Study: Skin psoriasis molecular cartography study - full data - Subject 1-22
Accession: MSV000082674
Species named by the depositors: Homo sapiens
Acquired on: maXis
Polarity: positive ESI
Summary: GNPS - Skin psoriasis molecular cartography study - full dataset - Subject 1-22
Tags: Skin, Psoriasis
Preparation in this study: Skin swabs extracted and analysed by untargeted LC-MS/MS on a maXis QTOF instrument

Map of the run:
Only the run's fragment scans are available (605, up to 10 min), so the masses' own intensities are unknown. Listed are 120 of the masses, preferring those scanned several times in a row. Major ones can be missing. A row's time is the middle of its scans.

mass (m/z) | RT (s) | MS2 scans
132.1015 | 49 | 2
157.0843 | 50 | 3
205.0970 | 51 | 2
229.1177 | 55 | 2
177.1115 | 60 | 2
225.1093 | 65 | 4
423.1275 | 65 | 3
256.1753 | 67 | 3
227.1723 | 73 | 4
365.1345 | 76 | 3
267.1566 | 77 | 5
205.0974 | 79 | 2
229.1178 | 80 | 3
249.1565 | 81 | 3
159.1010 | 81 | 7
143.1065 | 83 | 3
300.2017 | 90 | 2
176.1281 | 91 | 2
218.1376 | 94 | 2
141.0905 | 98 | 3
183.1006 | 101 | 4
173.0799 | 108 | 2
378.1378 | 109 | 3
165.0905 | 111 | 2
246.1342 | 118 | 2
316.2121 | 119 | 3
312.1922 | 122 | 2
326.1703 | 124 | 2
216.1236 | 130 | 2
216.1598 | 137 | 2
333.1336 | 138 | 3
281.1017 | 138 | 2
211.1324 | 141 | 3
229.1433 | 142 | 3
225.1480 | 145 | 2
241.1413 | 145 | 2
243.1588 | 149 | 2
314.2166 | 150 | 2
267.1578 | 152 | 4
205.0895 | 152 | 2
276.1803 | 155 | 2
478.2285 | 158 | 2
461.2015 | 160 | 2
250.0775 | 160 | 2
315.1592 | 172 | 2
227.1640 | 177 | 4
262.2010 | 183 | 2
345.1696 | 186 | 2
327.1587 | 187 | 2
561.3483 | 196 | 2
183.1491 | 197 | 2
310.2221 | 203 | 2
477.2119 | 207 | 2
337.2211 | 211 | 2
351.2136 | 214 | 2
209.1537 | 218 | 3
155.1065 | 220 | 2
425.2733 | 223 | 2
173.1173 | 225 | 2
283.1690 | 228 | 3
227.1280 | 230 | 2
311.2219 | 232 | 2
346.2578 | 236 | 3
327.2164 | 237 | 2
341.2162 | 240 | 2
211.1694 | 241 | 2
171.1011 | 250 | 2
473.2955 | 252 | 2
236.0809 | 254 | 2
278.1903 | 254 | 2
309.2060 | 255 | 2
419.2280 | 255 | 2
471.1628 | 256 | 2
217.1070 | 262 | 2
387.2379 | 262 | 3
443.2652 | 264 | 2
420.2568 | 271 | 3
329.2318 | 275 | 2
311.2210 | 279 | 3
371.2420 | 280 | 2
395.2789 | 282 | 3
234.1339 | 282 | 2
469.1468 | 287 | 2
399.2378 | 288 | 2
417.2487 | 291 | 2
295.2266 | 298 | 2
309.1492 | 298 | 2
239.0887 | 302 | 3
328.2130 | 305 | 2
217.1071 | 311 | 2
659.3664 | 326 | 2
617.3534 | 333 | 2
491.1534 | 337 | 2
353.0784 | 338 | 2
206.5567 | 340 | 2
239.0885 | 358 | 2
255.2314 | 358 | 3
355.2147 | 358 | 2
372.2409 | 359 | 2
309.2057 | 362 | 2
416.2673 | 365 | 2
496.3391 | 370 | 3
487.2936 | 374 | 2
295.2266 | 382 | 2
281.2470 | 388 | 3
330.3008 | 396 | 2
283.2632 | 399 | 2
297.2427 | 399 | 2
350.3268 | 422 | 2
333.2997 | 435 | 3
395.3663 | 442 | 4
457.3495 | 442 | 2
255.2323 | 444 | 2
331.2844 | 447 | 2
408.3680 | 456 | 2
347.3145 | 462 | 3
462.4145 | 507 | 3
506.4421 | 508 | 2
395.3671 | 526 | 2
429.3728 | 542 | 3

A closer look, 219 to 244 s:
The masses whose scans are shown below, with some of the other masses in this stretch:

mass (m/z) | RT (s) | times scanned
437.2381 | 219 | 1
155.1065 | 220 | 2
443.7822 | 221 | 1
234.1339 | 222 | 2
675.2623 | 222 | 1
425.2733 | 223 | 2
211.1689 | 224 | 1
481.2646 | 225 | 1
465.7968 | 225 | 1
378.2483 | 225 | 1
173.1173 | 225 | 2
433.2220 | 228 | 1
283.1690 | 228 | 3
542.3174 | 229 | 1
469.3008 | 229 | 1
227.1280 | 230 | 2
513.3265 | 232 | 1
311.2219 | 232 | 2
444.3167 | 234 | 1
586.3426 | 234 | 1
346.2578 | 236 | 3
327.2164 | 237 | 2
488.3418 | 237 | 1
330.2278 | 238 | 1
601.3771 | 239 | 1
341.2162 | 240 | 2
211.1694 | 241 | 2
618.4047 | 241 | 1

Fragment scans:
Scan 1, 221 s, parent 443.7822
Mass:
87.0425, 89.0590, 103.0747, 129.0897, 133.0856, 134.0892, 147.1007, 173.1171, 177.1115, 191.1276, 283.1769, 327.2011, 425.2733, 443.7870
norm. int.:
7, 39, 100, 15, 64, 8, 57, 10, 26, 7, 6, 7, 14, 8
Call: By mass alone: 173.1171 C9H17O3+, 133.0856 C6H13O3+, 89.0590 C4H9O2+.

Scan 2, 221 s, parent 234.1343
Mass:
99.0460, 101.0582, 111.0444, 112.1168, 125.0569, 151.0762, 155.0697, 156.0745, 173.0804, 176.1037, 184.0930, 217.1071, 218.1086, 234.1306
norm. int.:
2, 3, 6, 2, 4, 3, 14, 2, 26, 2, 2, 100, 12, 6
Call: [M+NH4]+ of C10H16O5, probably Lactone G (AA-DEG), O=C1CCCCC(=O)OCCOCCO1. A better scan would help confirm this. (p = 0.80).
Structure candidates for C10H16O5 [M+NH4]+, most likely first: 80% Lactone G (AA-DEG), O=C1CCCCC(=O)OCCOCCO1; 20% none of these
Fragment ions: 234.1306: C10H20NO5+ precursor; 217.1071: C10H17O5+ (NH3 lost); 173.0804: C8H13O4+ (C2H7NO lost); 155.0697: C8H11O3+; 111.0444: C6H7O2+

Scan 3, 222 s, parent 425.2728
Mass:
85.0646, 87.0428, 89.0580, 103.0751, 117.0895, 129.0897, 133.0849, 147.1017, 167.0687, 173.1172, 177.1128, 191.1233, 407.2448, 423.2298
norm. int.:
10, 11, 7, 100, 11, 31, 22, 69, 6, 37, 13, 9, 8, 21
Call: By mass alone: 173.1172 C9H17O3+, 147.1017 C7H15O3+, 103.0751 C5H11O2+, 85.0646 C5H9O+.

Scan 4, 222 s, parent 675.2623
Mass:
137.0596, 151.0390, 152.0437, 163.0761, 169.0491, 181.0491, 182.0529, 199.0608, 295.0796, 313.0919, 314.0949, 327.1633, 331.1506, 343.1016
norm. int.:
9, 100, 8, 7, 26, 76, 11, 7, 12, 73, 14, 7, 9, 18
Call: [M+H]+ of C34H42O14; a weak lead is COc1cc(CC(CO)C(CO)Cc2ccc(OC3OC(COC(=O)c4ccc(O)c(OC)c4)C(O)C(O)C3O)c(OC)c2)ccc1O or something close to it. (p = 0.58). Likely class: Lignan glycosides.
Fragment ions: 343.1016: C15H19O9+; 327.1633: C13H27O9+; 313.0919: C14H17O8+; 199.0608: C9H11O5+; 181.0491: C9H9O4+; 169.0491: C8H9O4+; 163.0761: C10H11O2+; 151.0390: C8H7O3+; 137.0596: C8H9O2+

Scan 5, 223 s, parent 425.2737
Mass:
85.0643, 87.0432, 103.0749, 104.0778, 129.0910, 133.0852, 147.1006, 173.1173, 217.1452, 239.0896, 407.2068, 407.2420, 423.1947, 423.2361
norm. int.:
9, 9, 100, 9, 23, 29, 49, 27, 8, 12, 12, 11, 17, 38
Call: Tentative composition C20H41O9+. (p = 0.65).
Structure candidates for C20H40O9 [M+H]+, most likely first: 18% C=CCOCCOCCOCCOCCOCCOCCOCCOCCOC; 82% none of these
Fragment ions: 173.1173: C9H17O3+; 147.1006: C7H15O3+; 133.0852: C6H13O3+; 129.0910: C7H13O2+; 103.0749: C5H11O2+; 87.0432: C4H7O2+; 85.0643: C5H9O+

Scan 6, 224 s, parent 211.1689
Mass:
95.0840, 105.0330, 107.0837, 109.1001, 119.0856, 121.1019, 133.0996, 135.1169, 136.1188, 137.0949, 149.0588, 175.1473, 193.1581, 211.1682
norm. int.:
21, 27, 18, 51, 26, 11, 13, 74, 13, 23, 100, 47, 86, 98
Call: C13H23O2+; most likely C13H22O2 as [M+H]+. No structure assigned. (p = 0.81).
Fragment ions: 211.1682: C13H23O2+ precursor; 193.1581: C13H21O+ (H2O lost); 175.1473: C13H19+ (2 H2O lost); 135.1169: C10H15+ (C3H8O2 lost); 121.1019: C9H13+ (C4H10O2 lost); 109.1001: C8H13+

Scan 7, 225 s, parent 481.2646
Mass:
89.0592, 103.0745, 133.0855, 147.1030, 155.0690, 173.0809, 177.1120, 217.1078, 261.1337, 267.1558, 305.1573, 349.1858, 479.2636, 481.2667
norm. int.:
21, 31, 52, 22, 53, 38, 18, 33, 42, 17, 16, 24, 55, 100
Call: By mass alone: 173.0809 C8H13O4+, 133.0855 C6H13O3+, 89.0592 C4H9O2+.

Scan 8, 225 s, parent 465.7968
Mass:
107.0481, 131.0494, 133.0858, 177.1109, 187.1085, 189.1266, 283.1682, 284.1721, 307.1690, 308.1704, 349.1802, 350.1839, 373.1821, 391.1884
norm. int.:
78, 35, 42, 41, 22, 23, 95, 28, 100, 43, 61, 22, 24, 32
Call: By mass alone: 133.0858 C6H13O3+.

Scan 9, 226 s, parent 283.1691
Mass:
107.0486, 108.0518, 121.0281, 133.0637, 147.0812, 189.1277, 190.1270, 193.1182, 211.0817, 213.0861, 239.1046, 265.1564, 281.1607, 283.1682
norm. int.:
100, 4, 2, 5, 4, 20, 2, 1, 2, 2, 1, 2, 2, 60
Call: C19H23O2+; most likely C19H22O2 as [M+H]+. No structure assigned. A better scan would help confirm this. (p = 0.72).
Fragment ions: 283.1682: C19H23O2+ precursor; 189.1277: C13H17O+ (C6H6O lost); 133.0637: C9H9O+; 107.0486: C7H7O+

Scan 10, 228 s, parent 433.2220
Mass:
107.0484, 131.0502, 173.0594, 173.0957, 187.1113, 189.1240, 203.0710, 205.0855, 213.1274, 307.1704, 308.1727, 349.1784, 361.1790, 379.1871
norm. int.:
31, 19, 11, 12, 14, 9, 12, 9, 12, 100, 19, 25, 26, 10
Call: C24H33O7+; most likely C24H32O7 as [M+H]+. No structure assigned.

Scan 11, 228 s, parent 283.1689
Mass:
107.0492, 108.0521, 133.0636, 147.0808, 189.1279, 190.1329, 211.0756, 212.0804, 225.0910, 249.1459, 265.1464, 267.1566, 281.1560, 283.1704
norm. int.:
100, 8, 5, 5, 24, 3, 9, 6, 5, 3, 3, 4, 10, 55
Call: C19H23O2+; most likely C19H22O2 as [M+H]+. No structure assigned. A better scan would help confirm this. (p = 0.72).
Fragment ions: 283.1704: C19H23O2+ precursor; 225.0910: C15H13O2+ (C4H10 lost); 211.0756: C14H11O2+ (C5H12 lost); 189.1279: C13H17O+ (C6H6O lost); 147.0808: C10H11O+; 133.0636: C9H9O+; 107.0492: C7H7O+

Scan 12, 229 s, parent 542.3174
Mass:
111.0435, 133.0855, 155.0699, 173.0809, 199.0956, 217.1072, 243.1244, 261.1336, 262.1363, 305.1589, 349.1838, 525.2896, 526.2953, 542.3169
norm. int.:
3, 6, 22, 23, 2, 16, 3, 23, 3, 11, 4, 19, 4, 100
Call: C24H48NO12+; most likely C24H44O12 as [M+NH4]+. No structure assigned. (p = 0.91).
Fragment ions: 542.3169: C24H48NO12+ precursor; 525.2896: C24H45O12+ (NH3 lost); 305.1589: C14H25O7+; 261.1336: C12H21O6+; 243.1244: C15H17NO2+•; 217.1072: C10H17O5+; 199.0956: C10H15O4+; 173.0809: C8H13O4+; 155.0699: C8H11O3+; 133.0855: C6H13O3+; 111.0435: C6H7O2+

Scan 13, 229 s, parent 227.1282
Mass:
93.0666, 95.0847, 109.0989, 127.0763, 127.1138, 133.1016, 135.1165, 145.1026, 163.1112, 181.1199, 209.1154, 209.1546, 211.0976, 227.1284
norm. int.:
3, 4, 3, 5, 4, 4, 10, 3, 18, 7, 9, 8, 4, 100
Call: Ion formula C12H19O4+; adduct and structure open. A better scan would help confirm this.

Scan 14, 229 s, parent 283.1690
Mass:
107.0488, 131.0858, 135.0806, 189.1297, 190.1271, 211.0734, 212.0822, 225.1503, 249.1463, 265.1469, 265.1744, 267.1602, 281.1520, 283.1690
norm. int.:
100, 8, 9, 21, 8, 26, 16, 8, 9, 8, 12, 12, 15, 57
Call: Tentative composition C19H23O2+. (p = 0.83).
Fragment ions: 283.1690: C19H23O2+ precursor; 212.0822: C14H12O2+•; 135.0806: C9H11O+; 131.0858: C10H11+; 107.0488: C7H7O+

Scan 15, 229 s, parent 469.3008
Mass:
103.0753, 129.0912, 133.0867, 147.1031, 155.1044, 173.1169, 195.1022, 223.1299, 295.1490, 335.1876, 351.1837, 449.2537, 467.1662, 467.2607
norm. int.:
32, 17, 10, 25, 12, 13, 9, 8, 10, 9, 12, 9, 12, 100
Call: Tentative composition C22H45O10+. Some main peaks are unassigned, so the spectrum may be mixed.

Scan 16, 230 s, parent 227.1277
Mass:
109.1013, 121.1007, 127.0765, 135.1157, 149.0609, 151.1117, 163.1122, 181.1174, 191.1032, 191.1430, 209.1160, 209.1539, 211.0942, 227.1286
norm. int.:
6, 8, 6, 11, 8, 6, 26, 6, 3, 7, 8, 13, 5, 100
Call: Ion formula C12H19O4+; adduct and structure open. A better scan would help confirm this.

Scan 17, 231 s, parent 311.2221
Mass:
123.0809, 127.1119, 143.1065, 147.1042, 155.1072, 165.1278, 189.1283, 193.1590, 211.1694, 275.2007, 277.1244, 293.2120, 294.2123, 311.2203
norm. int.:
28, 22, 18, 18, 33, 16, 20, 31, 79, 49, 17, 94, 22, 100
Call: Ion formula C18H31O4+; adduct and structure open. (p = 0.99).
Fragment ions: 311.2203: C18H31O4+ precursor; 275.2007: C18H27O2+ (2 H2O lost); 211.1694: C13H23O2+; 193.1590: C13H21O+; 165.1278: C11H17O+; 155.1072: C9H15O2+; 143.1065: C8H15O2+; 127.1119: C8H15O+; 123.0809: C8H11O+

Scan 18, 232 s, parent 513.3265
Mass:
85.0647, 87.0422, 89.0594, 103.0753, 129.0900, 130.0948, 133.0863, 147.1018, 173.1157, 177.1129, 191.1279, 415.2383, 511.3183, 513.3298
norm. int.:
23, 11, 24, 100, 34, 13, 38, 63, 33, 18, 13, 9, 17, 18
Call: Tentative composition C24H49O11+. (p = 0.86).
Structure candidates for C24H48O11 [M+H]+, most likely first: 14% C=CCOCCOCCOCCOCCOCCOCCOCCOCCOCCOCCOC; 8% COCCOCCOCCOCCOCCOCCOCCOCCOCCC(=O)OC(C)(C)C; 8% CCC(C)C(=O)OCCOCCOCCOCCOCCOCCOCCOCCOCCOC; 3% COCCOCCOCCOCCOCCOCCOCCOCCOCCOC1CCCCO1; 67% none of these
Fragment ions: 513.3298: C24H49O11+ precursor; 191.1279: C9H19O4+; 177.1129: C8H17O4+; 147.1018: C7H15O3+; 133.0863: C6H13O3+; 129.0900: C7H13O2+; 103.0753: C5H11O2+; 89.0594: C4H9O2+; 85.0647: C5H9O+

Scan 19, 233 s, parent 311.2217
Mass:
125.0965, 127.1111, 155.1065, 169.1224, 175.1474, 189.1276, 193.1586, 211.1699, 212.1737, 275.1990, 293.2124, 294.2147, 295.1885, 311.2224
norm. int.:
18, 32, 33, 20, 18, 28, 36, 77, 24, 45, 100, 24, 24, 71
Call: Ion formula C18H31O4+; adduct and structure open.

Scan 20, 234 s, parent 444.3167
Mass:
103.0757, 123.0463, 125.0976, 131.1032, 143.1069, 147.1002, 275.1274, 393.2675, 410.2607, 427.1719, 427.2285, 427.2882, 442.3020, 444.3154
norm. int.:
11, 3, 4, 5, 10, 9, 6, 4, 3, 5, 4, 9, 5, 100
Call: By mass alone: 143.1069 C8H15O2+, 103.0757 C5H11O2+.

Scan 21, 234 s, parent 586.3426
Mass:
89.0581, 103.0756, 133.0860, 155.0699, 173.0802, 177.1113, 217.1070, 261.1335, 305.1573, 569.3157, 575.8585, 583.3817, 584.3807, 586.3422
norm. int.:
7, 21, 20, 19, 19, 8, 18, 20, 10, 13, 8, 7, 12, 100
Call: Tentative composition C26H52NO13+. (p = 0.81).
Structure candidates, most likely first: 20% NCCOCCOCCOCCOCCOCCOCCOCCOCCOCCOC(=O)CCCCC(=O)O as [M+H]+; 4% C=COCCOCCOCCOCCOCCOCCOCCOCCOCCOC(=O)CCCCC(=O)O as [M+NH4]+; 76% none of these
Fragment ions: 586.3422: C26H52NO13+ precursor; 569.3157: C26H49O13+ (NH3 lost); 261.1335: C12H21O6+; 217.1070: C10H17O5+; 177.1113: C8H17O4+; 173.0802: C8H13O4+; 155.0699: C8H11O3+; 133.0860: C6H13O3+; 103.0756: C5H11O2+

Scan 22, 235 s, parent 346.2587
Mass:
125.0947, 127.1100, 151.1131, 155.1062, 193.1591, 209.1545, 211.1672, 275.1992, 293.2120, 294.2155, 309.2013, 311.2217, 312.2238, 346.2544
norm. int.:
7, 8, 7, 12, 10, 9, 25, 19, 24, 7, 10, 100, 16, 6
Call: Tentative composition C18H36NO5+. A better scan would help confirm this. (p = 0.81).
Fragment ions: 346.2544: C18H36NO5+ precursor; 311.2217: C18H31O4+ (H2O + NH3 lost); 275.1992: C18H27O2+; 155.1062: C9H15O2+

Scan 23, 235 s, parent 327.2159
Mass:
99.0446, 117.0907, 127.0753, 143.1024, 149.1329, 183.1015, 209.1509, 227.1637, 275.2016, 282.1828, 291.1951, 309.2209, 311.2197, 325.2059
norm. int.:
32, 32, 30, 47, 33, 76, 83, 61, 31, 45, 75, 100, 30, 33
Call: Tentative composition C18H31O5+. A better scan would help confirm this. Some main peaks are unassigned, so the spectrum may be mixed.

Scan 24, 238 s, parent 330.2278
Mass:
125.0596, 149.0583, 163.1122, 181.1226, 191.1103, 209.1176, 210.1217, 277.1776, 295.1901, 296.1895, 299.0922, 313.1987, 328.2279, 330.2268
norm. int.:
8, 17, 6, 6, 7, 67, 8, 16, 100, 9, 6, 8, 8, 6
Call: Tentative composition C17H32NO5+. A better scan would help confirm this.

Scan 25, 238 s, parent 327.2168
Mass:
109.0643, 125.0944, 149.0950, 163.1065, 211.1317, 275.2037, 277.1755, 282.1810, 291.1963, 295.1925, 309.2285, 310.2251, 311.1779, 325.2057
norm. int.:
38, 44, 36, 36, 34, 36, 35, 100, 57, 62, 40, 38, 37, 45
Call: Tentative composition C18H31O5+. Some main peaks are unassigned, so the spectrum may be mixed.

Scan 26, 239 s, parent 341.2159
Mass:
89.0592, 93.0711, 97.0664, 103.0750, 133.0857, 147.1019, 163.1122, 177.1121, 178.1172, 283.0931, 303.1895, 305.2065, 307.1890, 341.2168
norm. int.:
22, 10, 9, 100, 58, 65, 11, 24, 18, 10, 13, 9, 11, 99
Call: C15H33O8+; most likely C15H32O8 as [M+H]+. No structure assigned. (p = 0.75). Likely class: Organooxygen compounds.
Structure candidates for C15H32O8 [M+H]+, most likely first: 38% COCCOCCOCCOCCOCCOCCOCCO; 5% COCCOCC(COC)OCCOCC(COC)OCCO; 5% COCCOCCOCCOCOCCOCCOCCOC; 52% none of these
Fragment ions: 341.2168: C15H33O8+ precursor; 177.1121: C8H17O4+; 163.1122: C11H15O+; 147.1019: C7H15O3+; 133.0857: C6H13O3+; 103.0750: C5H11O2+; 89.0592: C4H9O2+

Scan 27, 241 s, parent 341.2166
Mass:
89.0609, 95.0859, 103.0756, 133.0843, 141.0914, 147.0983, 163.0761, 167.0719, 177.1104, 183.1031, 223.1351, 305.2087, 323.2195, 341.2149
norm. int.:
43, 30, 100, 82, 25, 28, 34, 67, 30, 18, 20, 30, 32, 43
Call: Tentative composition C15H33O8+. A better scan would help confirm this.

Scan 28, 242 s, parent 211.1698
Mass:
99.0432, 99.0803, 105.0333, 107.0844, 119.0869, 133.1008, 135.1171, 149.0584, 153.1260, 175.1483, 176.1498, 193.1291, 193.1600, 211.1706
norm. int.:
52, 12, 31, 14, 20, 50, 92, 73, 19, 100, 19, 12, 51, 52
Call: Losses from the precursor: H2O to 193.1600, 2 H2O to 175.1483. By mass alone: 135.1171 C10H15+, 99.0803 C6H11O+.

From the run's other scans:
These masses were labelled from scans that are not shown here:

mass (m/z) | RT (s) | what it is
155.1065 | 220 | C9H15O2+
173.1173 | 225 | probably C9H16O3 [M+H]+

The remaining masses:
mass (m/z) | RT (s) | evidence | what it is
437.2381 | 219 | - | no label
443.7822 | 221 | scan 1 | no label
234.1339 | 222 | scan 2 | likely Lactone G (AA-DEG), C10H16O5 [M+NH4]+, usually a lab contaminant
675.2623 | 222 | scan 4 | tentatively COc1cc(CC(CO)C(CO)Cc2ccc(OC3OC(COC(=O)c4ccc(O)c(OC)c4)C(O)C(O)C3O)c(OC)c2)ccc1O or an isomer, C34H42O14 [M+H]+
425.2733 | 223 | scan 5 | tentatively C20H41O9+, in a PEG-type series, so probably a contaminant
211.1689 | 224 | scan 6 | probably C13H22O2 [M+H]+
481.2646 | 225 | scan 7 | no label
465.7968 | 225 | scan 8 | no label
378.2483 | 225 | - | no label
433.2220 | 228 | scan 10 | probably C24H32O7 [M+H]+
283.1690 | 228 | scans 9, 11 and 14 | probably C19H22O2 [M+H]+
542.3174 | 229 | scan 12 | probably C24H44O12 [M+NH4]+
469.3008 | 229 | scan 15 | tentatively C22H45O10+ (the spectrum may be mixed), in a PEG-type series, so probably a contaminant
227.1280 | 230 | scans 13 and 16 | probably C12H19O4+
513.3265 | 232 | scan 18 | tentatively C24H49O11+, in a PEG-type series, so probably a contaminant
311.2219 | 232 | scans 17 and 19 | C18H31O4+
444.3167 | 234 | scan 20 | no label
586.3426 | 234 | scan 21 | tentatively C26H52NO13+
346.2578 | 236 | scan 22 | tentatively C18H36NO5+
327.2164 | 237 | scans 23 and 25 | tentatively C18H31O5+ (the spectrum may be mixed)
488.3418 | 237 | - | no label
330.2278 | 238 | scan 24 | tentatively C17H32NO5+
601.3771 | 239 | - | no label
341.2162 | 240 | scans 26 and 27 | probably C15H32O8 [M+H]+
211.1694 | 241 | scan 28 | no label
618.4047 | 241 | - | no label